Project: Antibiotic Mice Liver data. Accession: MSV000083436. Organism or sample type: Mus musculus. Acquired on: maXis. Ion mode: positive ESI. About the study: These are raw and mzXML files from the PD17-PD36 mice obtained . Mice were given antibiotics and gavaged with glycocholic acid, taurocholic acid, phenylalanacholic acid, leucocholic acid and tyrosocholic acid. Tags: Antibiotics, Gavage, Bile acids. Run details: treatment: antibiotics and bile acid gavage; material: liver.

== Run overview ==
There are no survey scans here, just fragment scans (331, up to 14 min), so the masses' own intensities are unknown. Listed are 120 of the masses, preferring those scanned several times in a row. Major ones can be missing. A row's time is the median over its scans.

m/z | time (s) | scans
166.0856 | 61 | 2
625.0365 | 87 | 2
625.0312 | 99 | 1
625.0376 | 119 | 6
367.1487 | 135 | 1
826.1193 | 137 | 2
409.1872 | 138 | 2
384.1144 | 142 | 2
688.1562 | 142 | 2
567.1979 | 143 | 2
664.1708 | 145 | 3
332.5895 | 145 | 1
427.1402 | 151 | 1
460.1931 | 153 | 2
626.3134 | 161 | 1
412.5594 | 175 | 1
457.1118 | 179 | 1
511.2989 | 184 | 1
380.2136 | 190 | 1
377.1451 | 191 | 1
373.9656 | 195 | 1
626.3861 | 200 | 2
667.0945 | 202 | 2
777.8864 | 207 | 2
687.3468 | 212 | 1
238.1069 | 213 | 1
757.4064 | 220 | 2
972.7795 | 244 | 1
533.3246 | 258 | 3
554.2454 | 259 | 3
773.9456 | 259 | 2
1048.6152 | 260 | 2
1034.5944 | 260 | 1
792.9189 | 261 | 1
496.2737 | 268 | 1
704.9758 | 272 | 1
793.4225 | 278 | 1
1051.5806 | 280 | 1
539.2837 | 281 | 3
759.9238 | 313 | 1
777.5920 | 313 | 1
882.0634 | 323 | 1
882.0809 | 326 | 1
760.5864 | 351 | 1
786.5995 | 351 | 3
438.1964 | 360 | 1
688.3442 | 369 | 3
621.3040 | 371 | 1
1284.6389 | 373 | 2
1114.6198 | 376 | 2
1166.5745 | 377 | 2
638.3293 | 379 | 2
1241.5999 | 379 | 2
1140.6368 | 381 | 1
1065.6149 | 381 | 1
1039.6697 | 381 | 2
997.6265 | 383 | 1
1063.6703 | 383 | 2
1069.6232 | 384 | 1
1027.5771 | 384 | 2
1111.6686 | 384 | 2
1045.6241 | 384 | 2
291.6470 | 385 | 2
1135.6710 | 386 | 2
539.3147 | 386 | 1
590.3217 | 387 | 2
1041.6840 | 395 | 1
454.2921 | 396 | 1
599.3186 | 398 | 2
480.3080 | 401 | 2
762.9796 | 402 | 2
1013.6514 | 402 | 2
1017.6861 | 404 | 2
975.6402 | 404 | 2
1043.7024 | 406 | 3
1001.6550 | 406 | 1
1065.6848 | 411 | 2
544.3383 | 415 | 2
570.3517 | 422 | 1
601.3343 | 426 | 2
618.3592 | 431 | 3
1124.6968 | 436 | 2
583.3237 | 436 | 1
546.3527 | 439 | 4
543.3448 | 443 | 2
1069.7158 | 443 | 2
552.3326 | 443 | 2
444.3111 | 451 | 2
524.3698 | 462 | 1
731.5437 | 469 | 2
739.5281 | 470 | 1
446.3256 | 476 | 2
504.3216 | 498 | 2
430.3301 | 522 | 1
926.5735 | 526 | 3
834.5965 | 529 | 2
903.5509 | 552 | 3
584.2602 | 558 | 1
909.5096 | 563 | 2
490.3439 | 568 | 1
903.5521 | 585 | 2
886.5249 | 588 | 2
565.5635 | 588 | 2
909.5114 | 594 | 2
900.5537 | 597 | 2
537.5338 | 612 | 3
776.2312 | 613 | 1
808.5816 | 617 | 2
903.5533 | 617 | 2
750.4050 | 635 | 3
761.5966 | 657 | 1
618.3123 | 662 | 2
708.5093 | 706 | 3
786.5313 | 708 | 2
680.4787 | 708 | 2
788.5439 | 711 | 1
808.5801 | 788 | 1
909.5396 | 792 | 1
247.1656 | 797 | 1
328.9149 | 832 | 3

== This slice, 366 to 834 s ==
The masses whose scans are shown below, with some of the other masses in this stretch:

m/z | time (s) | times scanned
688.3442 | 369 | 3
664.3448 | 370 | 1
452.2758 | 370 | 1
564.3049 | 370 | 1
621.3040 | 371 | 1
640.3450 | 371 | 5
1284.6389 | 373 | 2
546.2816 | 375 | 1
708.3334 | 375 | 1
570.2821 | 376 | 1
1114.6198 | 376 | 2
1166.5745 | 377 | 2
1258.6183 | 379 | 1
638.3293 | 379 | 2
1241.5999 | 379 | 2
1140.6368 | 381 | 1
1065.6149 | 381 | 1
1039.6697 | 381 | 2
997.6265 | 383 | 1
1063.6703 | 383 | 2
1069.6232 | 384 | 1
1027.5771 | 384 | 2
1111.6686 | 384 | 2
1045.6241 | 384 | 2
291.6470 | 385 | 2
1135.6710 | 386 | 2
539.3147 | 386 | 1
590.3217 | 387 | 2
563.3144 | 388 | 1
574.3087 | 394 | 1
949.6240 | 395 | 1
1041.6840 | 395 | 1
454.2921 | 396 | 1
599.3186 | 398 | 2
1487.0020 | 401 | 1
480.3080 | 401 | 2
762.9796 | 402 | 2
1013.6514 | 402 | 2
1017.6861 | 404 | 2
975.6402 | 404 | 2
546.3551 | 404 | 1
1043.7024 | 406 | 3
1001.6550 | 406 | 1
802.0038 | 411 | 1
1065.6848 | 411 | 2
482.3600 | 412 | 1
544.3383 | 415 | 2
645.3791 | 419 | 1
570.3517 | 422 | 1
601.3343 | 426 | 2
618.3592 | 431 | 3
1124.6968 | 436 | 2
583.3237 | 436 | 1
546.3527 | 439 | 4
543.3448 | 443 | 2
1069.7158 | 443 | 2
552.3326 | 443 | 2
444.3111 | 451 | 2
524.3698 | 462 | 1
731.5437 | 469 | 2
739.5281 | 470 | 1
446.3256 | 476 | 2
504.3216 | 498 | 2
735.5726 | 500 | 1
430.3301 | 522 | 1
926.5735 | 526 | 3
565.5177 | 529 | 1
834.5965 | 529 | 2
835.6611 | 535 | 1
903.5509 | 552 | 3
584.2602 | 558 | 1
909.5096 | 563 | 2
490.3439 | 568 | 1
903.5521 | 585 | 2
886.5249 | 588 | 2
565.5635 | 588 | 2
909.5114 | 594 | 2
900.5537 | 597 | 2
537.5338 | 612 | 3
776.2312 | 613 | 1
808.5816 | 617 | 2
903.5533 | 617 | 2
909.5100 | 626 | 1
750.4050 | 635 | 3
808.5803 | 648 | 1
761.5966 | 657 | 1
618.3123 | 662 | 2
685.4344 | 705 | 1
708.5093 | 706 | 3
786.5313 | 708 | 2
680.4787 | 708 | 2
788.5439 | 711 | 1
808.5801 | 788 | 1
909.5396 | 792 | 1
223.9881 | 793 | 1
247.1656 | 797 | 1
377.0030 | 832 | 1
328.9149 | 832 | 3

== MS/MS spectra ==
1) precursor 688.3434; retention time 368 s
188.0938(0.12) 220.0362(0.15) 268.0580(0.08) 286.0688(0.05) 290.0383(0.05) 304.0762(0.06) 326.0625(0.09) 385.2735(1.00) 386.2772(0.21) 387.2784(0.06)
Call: Tentative composition C33H55NO12P+.
Structure candidates for C33H54NO12P [M+H]+, most likely first:
CCC=CCC=CCC=CCC=CCC=CCC=CCCC(=O)OC(CO)COP(=O)(O)OCCNCC1(O)OCC(O)C(O)C1O: 0.33
CCC=CCC=CCC=CCC=CCC=CCC=CCCC(=O)OCC(O)COP(=O)(O)OCCNCC1(O)OCC(O)C(O)C1O: 0.14
other: 0.53
Peak assignments:
220.0362 C7H11NO5P+
268.0580 C8H15NO7P+
326.0625 C10H17NO9P+
385.2735 C25H37O3+

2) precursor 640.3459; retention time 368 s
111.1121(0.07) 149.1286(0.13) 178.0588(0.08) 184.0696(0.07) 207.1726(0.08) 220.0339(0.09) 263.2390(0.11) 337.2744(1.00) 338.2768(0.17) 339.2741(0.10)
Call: [M+H]+ of C29H54NO12P; a weak lead is CCCCCC=CCC=CCCCCCCCC(=O)OCC(O)COP(=O)(O)OCCNCC1(O)OCC(O)C(O)C1O or something close to it. Class: Glycerophospholipids. This scan alone may not settle the call.
Structure candidates for C29H54NO12P [M+H]+, most likely first:
CCCCCC=CCC=CCCCCCCCC(=O)OCC(O)COP(=O)(O)OCCNCC1(O)OCC(O)C(O)C1O: 0.40
CCCCCC=CCC=CCCCCCCCC(=O)OC(CO)COP(=O)(O)OCCNCC1(O)OCC(O)C(O)C1O: 0.25
Hexosyl LPE 18:2, CCCCCC=CCC=CCCCCCCCC(=O)OC(CO)COP(=O)(O)OCCNC1OC(CO)C(O)C(O)C1O: 0.05
other: 0.30

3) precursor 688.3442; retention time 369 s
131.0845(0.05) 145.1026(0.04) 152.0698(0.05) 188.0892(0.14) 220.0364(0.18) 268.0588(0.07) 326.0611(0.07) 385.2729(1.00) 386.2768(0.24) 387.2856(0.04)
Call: Tentative composition C33H55NO12P+.
Structure candidates for C33H54NO12P [M+H]+, most likely first:
CCC=CCC=CCC=CCC=CCC=CCC=CCCC(=O)OC(CO)COP(=O)(O)OCCNCC1(O)OCC(O)C(O)C1O: 0.33
CCC=CCC=CCC=CCC=CCC=CCC=CCCC(=O)OCC(O)COP(=O)(O)OCCNCC1(O)OCC(O)C(O)C1O: 0.14
other: 0.53
Peak assignments:
131.0845 C10H11+
152.0698 C8H10NO2+
220.0364 C7H11NO5P+
268.0588 C15H10NO4+
326.0611 C10H17NO9P+
385.2729 C25H37O3+

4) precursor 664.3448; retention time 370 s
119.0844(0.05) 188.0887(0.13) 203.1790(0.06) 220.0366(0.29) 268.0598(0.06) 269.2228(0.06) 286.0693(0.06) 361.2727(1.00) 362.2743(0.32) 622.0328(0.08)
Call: Likely formula C31H54NO12P ([M+H]+, ion C31H55NO12P+).
Structure candidates for C31H54NO12P [M+H]+, most likely first:
CCCCCC=CCC=CCC=CCC=CCCCC(=O)OC(CO)COP(=O)(O)OCCNCC1(O)OCC(O)C(O)C1O (in silico): 0.15
CCCCCC=CCC=CCC=CCC=CCCCC(=O)OCC(O)COP(=O)(O)OCCNCC1(O)OCC(O)C(O)C1O (in silico): 0.06
other: 0.79
Peak assignments:
119.0844 C9H11+
203.1790 C15H23+
220.0366 C7H11NO5P+
268.0598 C15H10NO4+
286.0693 C15H12NO5+
361.2727 C23H37O3+

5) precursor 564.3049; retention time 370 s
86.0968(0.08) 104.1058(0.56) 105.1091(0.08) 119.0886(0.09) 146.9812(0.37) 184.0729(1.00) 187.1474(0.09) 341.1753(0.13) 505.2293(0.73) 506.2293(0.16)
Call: The ion is C28H48NNaO7P+.
Peak assignments:
86.0968 C5H12N+
104.1058 C5H14NO+
146.9812 C2H5NaO4P+
187.1474 C14H19+
341.1753 C17H28NO4P+•
505.2293 C25H39NaO7P+ loss of C3H9N

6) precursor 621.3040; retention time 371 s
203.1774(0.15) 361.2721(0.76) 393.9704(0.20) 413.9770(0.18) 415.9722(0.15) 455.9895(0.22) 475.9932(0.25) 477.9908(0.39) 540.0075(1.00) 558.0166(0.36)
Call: The ion is C29H50O12P+. Much of the strong signal is not assigned to this ion.

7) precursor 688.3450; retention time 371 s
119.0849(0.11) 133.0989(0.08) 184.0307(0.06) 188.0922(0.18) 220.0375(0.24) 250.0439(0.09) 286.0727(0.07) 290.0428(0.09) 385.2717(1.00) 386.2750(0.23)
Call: Tentative composition C33H55NO12P+.
Structure candidates for C33H54NO12P [M+H]+, most likely first:
CCC=CCC=CCC=CCC=CCC=CCC=CCCC(=O)OC(CO)COP(=O)(O)OCCNCC1(O)OCC(O)C(O)C1O: 0.32
CCC=CCC=CCC=CCC=CCC=CCC=CCCC(=O)OCC(O)COP(=O)(O)OCCNCC1(O)OCC(O)C(O)C1O: 0.14
other: 0.54
Peak assignments:
119.0849 C9H11+

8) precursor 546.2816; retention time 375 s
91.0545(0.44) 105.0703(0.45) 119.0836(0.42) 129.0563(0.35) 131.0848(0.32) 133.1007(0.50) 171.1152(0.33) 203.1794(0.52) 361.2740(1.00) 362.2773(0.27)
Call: Probably LPS 20:4, C26H44NO9P, as [M+H]+.
Peak assignments:
91.0545 C7H7+
105.0703 C8H9+
129.0563 C9H7N+•
131.0848 C10H11+
133.1007 C10H13+
203.1794 C15H23+
361.2740 C23H37O3+ loss of C3H8NO6P

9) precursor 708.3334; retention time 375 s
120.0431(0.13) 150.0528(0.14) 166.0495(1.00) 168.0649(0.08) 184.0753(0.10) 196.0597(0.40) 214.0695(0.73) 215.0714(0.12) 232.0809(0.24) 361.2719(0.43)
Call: Fragments with one fitting formula: 168.0649 C8H10NO3+.

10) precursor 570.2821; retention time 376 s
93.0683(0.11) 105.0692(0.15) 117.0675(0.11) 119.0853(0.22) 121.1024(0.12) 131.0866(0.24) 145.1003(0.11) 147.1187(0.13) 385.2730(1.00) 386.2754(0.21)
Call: The ion is C28H45NO9P+. This scan alone may not settle the call.
Peak assignments:
105.0692 C8H9+
119.0853 C9H11+
145.1003 C11H13+
385.2730 C25H37O3+ loss of C3H8NO6P

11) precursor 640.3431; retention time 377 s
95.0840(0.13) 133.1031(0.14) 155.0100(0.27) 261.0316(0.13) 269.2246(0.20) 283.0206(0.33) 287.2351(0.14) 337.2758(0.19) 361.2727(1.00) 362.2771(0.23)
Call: Tentative composition C29H55NO12P+. This scan alone may not settle the call.
Structure candidates for C29H54NO12P [M+H]+, most likely first:
CCCCCC=CCC=CCCCCCCCC(=O)OCC(O)COP(=O)(O)OCCNCC1(O)OCC(O)C(O)C1O: 0.12
CCCCCC=CCC=CCCCCCCCC(=O)OC(CO)COP(=O)(O)OCCNCC1(O)OCC(O)C(O)C1O: 0.08
other: 0.80
Peak assignments:
155.0100 C3H8O5P+
269.2246 C20H29+
283.0206 C8H12O9P+
287.2351 C20H31O+
337.2758 C24H35N+•
361.2727 C23H37O3+

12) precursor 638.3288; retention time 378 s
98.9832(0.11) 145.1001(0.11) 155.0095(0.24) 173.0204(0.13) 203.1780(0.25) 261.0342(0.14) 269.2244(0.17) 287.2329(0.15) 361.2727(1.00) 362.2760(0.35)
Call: A weak lead: LPI 20:4, C29H49O12P, [M+NH4]+.
Peak assignments:
98.9832 H4O4P+
145.1001 C11H13+
155.0095 C3H8O5P+
173.0204 C3H10O6P+
203.1780 C15H23+
269.2244 C20H29+
361.2727 C23H37O3+

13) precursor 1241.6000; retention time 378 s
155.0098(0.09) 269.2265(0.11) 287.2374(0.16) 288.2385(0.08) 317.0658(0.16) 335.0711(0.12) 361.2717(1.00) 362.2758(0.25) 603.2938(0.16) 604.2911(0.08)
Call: Comes out with scan 12, and the two masses fit one molecule, C29H49O12P, as [M+NH4]+ there and [2M+H]+ here. A weak lead: LPI 20:4, C29H49O12P, [2M+H]+. Another ion of the same compound would help confirm this.
Peak assignments:
155.0098 C3H8O5P+
269.2265 C20H29+
317.0658 C16H13O7+
335.0711 C9H20O11P+
361.2717 C23H37O3+

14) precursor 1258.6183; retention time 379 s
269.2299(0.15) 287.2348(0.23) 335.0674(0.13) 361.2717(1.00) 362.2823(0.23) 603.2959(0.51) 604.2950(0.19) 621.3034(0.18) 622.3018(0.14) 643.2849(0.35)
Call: A weak lead: LPI 20:4, C29H49O12P, [2M+NH4]+. Another ion of the same compound would help confirm this.
Peak assignments:
287.2348 C20H31O+
335.0674 C16H16O6P+
361.2717 C23H37O3+

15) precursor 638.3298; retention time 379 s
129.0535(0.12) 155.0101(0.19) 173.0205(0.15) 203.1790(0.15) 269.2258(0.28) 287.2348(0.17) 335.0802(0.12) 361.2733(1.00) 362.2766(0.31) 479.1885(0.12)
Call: A weak lead: LPI 20:4, C29H49O12P, [M+NH4]+. This scan alone may not settle the call.
Peak assignments:
129.0535 C6H9O3+
155.0101 C3H8O5P+
173.0205 C3H10O6P+
203.1790 C15H23+
269.2258 C20H29+
287.2348 C20H31O+
361.2733 C23H37O3+
479.1885 C20H34NO10P+•

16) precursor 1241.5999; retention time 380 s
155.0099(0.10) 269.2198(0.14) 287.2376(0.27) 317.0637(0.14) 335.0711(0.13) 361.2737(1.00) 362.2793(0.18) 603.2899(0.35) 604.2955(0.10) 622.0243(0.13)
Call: Appears at about the same time as scan 12, and together they fit one molecule, C29H49O12P, as [M+NH4]+ there and [2M+H]+ here. That would make the ion C58H99O24P2+.
Peak assignments:
155.0099 C3H8O5P+
335.0711 C9H20O11P+
361.2737 C23H37O3+

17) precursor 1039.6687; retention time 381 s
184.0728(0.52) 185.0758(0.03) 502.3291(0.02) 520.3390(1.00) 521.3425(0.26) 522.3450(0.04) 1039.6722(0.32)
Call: Tentative composition C52H101N2O14P2+. This scan alone may not settle the call. Much of the strong signal is not assigned to this ion.

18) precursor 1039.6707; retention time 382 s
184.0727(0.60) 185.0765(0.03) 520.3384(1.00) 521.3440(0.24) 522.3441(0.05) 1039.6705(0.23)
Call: Tentative composition C52H101N2O14P2+. Much of the strong signal is not assigned to this ion.

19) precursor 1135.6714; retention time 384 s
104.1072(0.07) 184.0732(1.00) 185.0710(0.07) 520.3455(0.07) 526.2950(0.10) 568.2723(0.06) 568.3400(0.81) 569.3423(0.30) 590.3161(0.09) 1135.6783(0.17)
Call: Tentative composition C60H101N2O14P2+. Much of the strong signal is not assigned to this ion.

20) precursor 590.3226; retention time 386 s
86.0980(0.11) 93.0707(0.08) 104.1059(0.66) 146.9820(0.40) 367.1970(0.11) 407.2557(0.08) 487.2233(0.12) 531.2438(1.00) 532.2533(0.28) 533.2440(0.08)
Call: The ion is C30H50NNaO7P+.
Peak assignments:
104.1059 C5H14NO+
146.9820 C2H5NaO4P+
532.2533 C27H42NaO7P+•

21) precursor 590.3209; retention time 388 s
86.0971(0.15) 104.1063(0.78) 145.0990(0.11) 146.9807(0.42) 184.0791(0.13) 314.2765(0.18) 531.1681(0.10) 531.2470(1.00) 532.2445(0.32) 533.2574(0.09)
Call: A weak lead: LPC 22:6, C30H50NO7P, [M+Na]+.
Peak assignments:
86.0971 C5H12N+
104.1063 C5H14NO+
146.9807 C2H5NaO4P+
531.2470 C27H41NaO7P+ loss of C3H9N

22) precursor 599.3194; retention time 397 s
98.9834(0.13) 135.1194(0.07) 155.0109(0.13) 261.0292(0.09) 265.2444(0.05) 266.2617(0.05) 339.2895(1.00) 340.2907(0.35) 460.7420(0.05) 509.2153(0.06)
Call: A weak lead: LPI 18:1, C27H51O12P, [M+H]+. This scan alone may not settle the call.
Peak assignments:
98.9834 H4O4P+
261.0292 C13H10O4P+
339.2895 C21H39O3+

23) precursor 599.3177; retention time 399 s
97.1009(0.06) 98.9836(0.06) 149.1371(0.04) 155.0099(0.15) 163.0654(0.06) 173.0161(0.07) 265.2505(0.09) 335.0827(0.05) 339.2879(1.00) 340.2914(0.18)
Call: Likely formula C27H51O12P ([M+H]+, ion C27H52O12P+). Class: Glycerophospholipids.
Peak assignments:
97.1009 C7H13+
98.9836 H4O4P+
155.0099 C3H8O5P+
265.2505 C18H33O+
339.2879 C21H39O3+

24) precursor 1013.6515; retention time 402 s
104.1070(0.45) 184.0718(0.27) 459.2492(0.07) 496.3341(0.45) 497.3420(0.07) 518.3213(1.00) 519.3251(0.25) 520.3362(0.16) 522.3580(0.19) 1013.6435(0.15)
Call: The ion is C48H100N2NaO14P2+. Class: Glycerophospholipids.
Peak assignments:
104.1070 C5H14NO+
1013.6435 C48H100N2NaO14P2+ (precursor)

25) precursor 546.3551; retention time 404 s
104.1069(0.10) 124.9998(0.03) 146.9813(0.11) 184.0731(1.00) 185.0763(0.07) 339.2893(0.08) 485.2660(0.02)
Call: Likely formula C28H52NO7P ([M+H]+, ion C28H53NO7P+).
Peak assignments:
104.1069 C5H14NO+
184.0731 C5H15NO4P+
339.2893 C21H39O3+

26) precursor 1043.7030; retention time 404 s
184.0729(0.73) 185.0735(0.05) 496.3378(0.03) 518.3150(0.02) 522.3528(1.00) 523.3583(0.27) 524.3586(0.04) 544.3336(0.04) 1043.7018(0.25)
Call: The ion is C52H105N2O14P2+. Much of the strong signal is not assigned to this ion.

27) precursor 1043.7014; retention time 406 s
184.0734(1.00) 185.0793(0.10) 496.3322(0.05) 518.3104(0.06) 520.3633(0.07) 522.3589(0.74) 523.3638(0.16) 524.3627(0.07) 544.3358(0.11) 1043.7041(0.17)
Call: The ion is C52H105N2O14P2+.

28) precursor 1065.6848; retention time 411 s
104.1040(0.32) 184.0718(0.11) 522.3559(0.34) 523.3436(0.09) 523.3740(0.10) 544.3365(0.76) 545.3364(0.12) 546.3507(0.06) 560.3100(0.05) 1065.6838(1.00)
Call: The ion is C52H104N2NaO14P2+. Much of the strong signal is not assigned to this ion.

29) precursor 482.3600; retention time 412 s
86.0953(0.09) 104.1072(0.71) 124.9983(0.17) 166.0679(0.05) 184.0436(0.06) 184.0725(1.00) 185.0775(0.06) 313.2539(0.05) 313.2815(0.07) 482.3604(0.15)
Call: LPC O-16:0, C24H52NO6P, [M+H]+ (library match).
Peak assignments:
86.0953 C5H12N+
104.1072 C5H14NO+
184.0725 C5H15NO4P+
482.3604 C24H53NO6P+ (precursor)

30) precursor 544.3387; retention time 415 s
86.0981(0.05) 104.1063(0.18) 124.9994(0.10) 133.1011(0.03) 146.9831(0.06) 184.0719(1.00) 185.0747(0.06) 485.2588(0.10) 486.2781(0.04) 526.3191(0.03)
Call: Probably LPC 20:4, C28H50NO7P, as [M+H]+.
Peak assignments:
104.1063 C5H14NO+
124.9994 C2H6O4P+
146.9831 C4H4O4P+
184.0719 C5H15NO4P+

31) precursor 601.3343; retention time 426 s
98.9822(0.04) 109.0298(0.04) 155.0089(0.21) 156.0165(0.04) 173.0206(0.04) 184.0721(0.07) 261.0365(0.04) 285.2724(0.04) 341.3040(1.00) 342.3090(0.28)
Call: Tentative composition C27H54O12P+. Another ion of the same compound would help confirm this.
Peak assignments:
261.0365 C6H14O9P+
341.3040 C21H41O3+

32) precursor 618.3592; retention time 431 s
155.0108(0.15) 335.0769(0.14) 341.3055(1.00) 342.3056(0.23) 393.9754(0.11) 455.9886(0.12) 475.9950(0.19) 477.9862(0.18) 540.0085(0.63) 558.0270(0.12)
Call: Probably LPI 18:0, C27H53O12P, as [M+NH4]+.

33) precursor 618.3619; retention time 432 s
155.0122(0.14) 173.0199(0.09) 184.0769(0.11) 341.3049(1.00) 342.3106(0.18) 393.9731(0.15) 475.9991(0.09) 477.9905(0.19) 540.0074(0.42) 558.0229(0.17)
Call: Probably LPI 18:0, C27H53O12P, as [M+NH4]+.

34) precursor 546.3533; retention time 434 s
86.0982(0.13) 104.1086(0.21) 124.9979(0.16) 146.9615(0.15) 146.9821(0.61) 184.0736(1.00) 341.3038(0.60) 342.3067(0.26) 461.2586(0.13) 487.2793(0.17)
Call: Tentative composition C26H54NNaO7P+. Another ion of the same compound would help confirm this.
Peak assignments:
146.9821 C2H5NaO4P+
341.3038 C21H41O3+
487.2793 C23H45NaO7P+ loss of C3H9N

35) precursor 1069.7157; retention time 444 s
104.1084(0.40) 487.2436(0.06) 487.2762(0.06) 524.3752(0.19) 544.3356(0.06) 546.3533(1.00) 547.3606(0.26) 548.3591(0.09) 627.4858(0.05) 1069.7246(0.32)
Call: Tentative composition C52H108N2NaO14P2+. This scan alone may not settle the call. Much of the strong signal is not assigned to this ion.

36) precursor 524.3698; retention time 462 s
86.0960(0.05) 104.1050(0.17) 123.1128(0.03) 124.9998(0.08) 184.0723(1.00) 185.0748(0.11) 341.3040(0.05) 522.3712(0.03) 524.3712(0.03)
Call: The ion is C26H55NO7P+. Class: Glycerophospholipids.
Peak assignments:
86.0960 C5H12N+
124.9998 C2H6O4P+
184.0723 C5H15NO4P+
341.3040 C21H41O3+ loss of C5H14NO4P
524.3712 C26H55NO7P+ (precursor)

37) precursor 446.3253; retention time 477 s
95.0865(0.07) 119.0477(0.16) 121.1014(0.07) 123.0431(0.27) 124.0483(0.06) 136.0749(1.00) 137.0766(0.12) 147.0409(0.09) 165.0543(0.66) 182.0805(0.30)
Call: The ion is C27H44NO4+.
Peak assignments:
121.1014 C9H13+
123.0431 C7H7O2+
136.0749 C8H10NO+
165.0543 C9H9O3+
182.0805 C9H12NO3+

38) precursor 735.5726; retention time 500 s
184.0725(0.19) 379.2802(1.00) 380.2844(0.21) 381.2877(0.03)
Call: The ion is C42H80NaO8+.
Peak assignments:
379.2802 C21H40NaO4+

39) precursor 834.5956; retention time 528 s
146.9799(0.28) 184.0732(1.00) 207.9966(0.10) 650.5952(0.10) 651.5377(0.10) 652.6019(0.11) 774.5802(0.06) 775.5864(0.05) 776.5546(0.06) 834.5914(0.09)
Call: Tentative composition C48H85NO8P+. This scan alone may not settle the call.
Peak assignments:
184.0732 C5H15NO4P+
652.6019 C44H78NO2+ loss of C4H7O6P
774.5802 C46H81NO6P+ loss of C2H4O2
776.5546 C45H79NO7P+ loss of C3H6O
834.5914 C48H85NO8P+ (precursor)

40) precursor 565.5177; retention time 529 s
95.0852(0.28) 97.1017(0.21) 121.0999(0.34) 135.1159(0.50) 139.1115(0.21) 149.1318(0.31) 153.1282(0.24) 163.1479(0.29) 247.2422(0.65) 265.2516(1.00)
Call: The ion is C36H69O4+.
Peak assignments:
95.0852 C7H11+
97.1017 C7H13+
121.0999 C9H13+
135.1159 C10H15+
139.1115 C9H15O+
149.1318 C11H17+
163.1479 C12H19+
247.2422 C18H31+
265.2516 C18H33O+

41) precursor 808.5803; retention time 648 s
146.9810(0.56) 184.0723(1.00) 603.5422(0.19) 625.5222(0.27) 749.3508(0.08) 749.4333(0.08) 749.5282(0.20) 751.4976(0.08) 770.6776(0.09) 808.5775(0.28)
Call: Tentative composition C44H84NNaO8P+. Another ion of the same compound would help confirm this.
Peak assignments:
146.9810 C2H5NaO4P+
749.5282 C41H77NNaO7P+•
808.5775 C44H84NNaO8P+ (precursor)

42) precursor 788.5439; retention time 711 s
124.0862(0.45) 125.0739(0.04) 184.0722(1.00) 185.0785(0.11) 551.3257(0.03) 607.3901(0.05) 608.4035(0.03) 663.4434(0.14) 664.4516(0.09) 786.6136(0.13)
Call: Tentative composition C42H79NO10P+. Class: Glycerophospholipids.
Peak assignments:
184.0722 C5H15NO4P+
664.4516 C34H67NO9P+ loss of C8H12O

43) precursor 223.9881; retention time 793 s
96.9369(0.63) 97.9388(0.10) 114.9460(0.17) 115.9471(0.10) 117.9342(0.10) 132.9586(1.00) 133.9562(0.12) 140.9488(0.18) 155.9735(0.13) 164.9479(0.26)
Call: Reads as inorganic or metal-containing ion.

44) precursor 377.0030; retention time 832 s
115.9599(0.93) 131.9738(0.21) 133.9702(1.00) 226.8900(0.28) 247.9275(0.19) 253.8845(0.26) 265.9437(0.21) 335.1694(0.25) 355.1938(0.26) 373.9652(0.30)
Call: Reads as inorganic or metal-containing ion.

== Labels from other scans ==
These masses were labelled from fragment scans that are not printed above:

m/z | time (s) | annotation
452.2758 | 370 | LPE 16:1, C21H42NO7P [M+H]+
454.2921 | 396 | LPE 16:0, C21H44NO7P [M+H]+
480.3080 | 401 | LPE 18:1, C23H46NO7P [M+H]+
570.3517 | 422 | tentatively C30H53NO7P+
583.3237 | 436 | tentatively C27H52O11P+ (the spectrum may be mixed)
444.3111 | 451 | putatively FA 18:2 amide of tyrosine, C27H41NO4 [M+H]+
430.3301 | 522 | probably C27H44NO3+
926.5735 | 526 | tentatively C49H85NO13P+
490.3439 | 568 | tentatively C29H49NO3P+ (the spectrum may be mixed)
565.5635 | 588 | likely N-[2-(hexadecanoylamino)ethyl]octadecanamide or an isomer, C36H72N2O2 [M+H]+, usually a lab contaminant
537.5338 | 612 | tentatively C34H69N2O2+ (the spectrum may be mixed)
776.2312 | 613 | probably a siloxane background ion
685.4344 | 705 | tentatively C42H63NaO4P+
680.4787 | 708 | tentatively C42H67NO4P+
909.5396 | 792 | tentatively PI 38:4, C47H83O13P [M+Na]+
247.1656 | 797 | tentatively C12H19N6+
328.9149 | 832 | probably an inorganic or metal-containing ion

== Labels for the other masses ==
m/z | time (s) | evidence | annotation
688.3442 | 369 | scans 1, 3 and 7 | tentatively C33H55NO12P+
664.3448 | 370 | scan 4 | probably C31H54NO12P [M+H]+
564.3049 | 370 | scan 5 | C28H48NNaO7P+
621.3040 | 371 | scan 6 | probably C29H50O12P+ (the spectrum may be mixed)
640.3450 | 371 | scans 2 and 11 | tentatively CCCCCC=CCC=CCCCCCCCC(=O)OCC(O)COP(=O)(O)OCCNCC1(O)OCC(O)C(O)C1O or an isomer, C29H54NO12P [M+H]+
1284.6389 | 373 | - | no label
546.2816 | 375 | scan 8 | likely LPS 20:4, C26H44NO9P [M+H]+
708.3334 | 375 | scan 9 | no label
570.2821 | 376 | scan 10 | probably C28H45NO9P+
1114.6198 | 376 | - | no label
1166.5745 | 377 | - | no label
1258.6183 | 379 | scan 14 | tentatively LPI 20:4, C29H49O12P [2M+NH4]+
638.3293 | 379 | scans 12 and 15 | tentatively LPI 20:4, C29H49O12P [M+NH4]+
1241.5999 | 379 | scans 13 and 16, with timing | probably [2M+H]+ of the molecule that gives 638.3293 (tentatively LPI 20:4)
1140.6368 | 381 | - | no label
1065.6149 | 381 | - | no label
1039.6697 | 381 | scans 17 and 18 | tentatively C52H101N2O14P2+ (the spectrum may be mixed)
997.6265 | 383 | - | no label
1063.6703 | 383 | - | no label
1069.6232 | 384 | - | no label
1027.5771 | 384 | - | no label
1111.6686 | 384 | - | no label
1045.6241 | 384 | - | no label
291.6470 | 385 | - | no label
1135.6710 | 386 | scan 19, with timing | probably [2M+H]+ of the molecule that gives 590.3217 (tentatively LPC 22:6)
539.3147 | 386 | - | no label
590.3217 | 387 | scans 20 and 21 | tentatively LPC 22:6, C30H50NO7P [M+Na]+
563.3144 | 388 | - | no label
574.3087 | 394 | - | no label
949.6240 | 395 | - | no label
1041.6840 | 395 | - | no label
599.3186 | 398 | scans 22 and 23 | tentatively LPI 18:1, C27H51O12P [M+H]+
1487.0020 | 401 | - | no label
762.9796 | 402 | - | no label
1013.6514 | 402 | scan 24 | C48H100N2NaO14P2+
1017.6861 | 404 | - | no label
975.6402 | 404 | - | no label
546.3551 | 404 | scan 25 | probably C28H52NO7P [M+H]+
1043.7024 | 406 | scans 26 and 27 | probably C52H105N2O14P2+ (the spectrum may be mixed)
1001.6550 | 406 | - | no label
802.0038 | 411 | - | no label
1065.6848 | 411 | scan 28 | probably C52H104N2NaO14P2+ (the spectrum may be mixed)
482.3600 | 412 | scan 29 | putatively LPC O-16:0, C24H52NO6P [M+H]+
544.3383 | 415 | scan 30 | likely LPC 20:4, C28H50NO7P [M+H]+
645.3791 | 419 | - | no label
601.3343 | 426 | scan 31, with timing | probably [M+H]+ of the molecule that gives 618.3592 (likely LPI 18:0)
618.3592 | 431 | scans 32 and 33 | likely LPI 18:0, C27H53O12P [M+NH4]+
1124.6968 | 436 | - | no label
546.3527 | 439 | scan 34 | tentatively C26H54NNaO7P+
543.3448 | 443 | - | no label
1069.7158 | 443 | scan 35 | tentatively C52H108N2NaO14P2+ (the spectrum may be mixed)
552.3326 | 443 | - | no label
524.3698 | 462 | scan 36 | C26H55NO7P+
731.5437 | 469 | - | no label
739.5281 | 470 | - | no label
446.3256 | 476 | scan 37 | C27H44NO4+
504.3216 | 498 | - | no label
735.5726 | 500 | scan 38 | C42H80NaO8+
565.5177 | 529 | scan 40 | C36H69O4+
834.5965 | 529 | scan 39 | tentatively C48H85NO8P+
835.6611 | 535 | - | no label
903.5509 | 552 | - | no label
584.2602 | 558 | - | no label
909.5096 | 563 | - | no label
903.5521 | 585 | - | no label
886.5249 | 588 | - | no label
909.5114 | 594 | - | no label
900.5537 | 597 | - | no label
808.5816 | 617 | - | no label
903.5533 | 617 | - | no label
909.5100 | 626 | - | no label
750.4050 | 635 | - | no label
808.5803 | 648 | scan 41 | tentatively C44H84NNaO8P+
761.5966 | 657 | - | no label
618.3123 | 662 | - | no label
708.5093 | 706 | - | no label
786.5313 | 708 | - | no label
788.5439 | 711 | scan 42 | tentatively C42H79NO10P+
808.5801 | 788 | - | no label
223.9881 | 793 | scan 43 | probably an inorganic or metal-containing ion
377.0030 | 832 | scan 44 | probably an inorganic or metal-containing ion

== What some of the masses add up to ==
- At 379 s, 2 masses probably come from one molecule, tentatively LPI 20:4 (C29H49O12P): 638.3293 [M+NH4]+ and 1241.5999 [2M+H]+.
- At 387 s, 2 masses probably come from one molecule, tentatively LPC 22:6 (C30H50NO7P): 590.3217 [M+Na]+ and 1135.6710 [2M+H]+.
- At 431 s, 2 masses probably come from one molecule, likely LPI 18:0 (C27H53O12P): 618.3592 [M+NH4]+ and 601.3343 [M+H]+.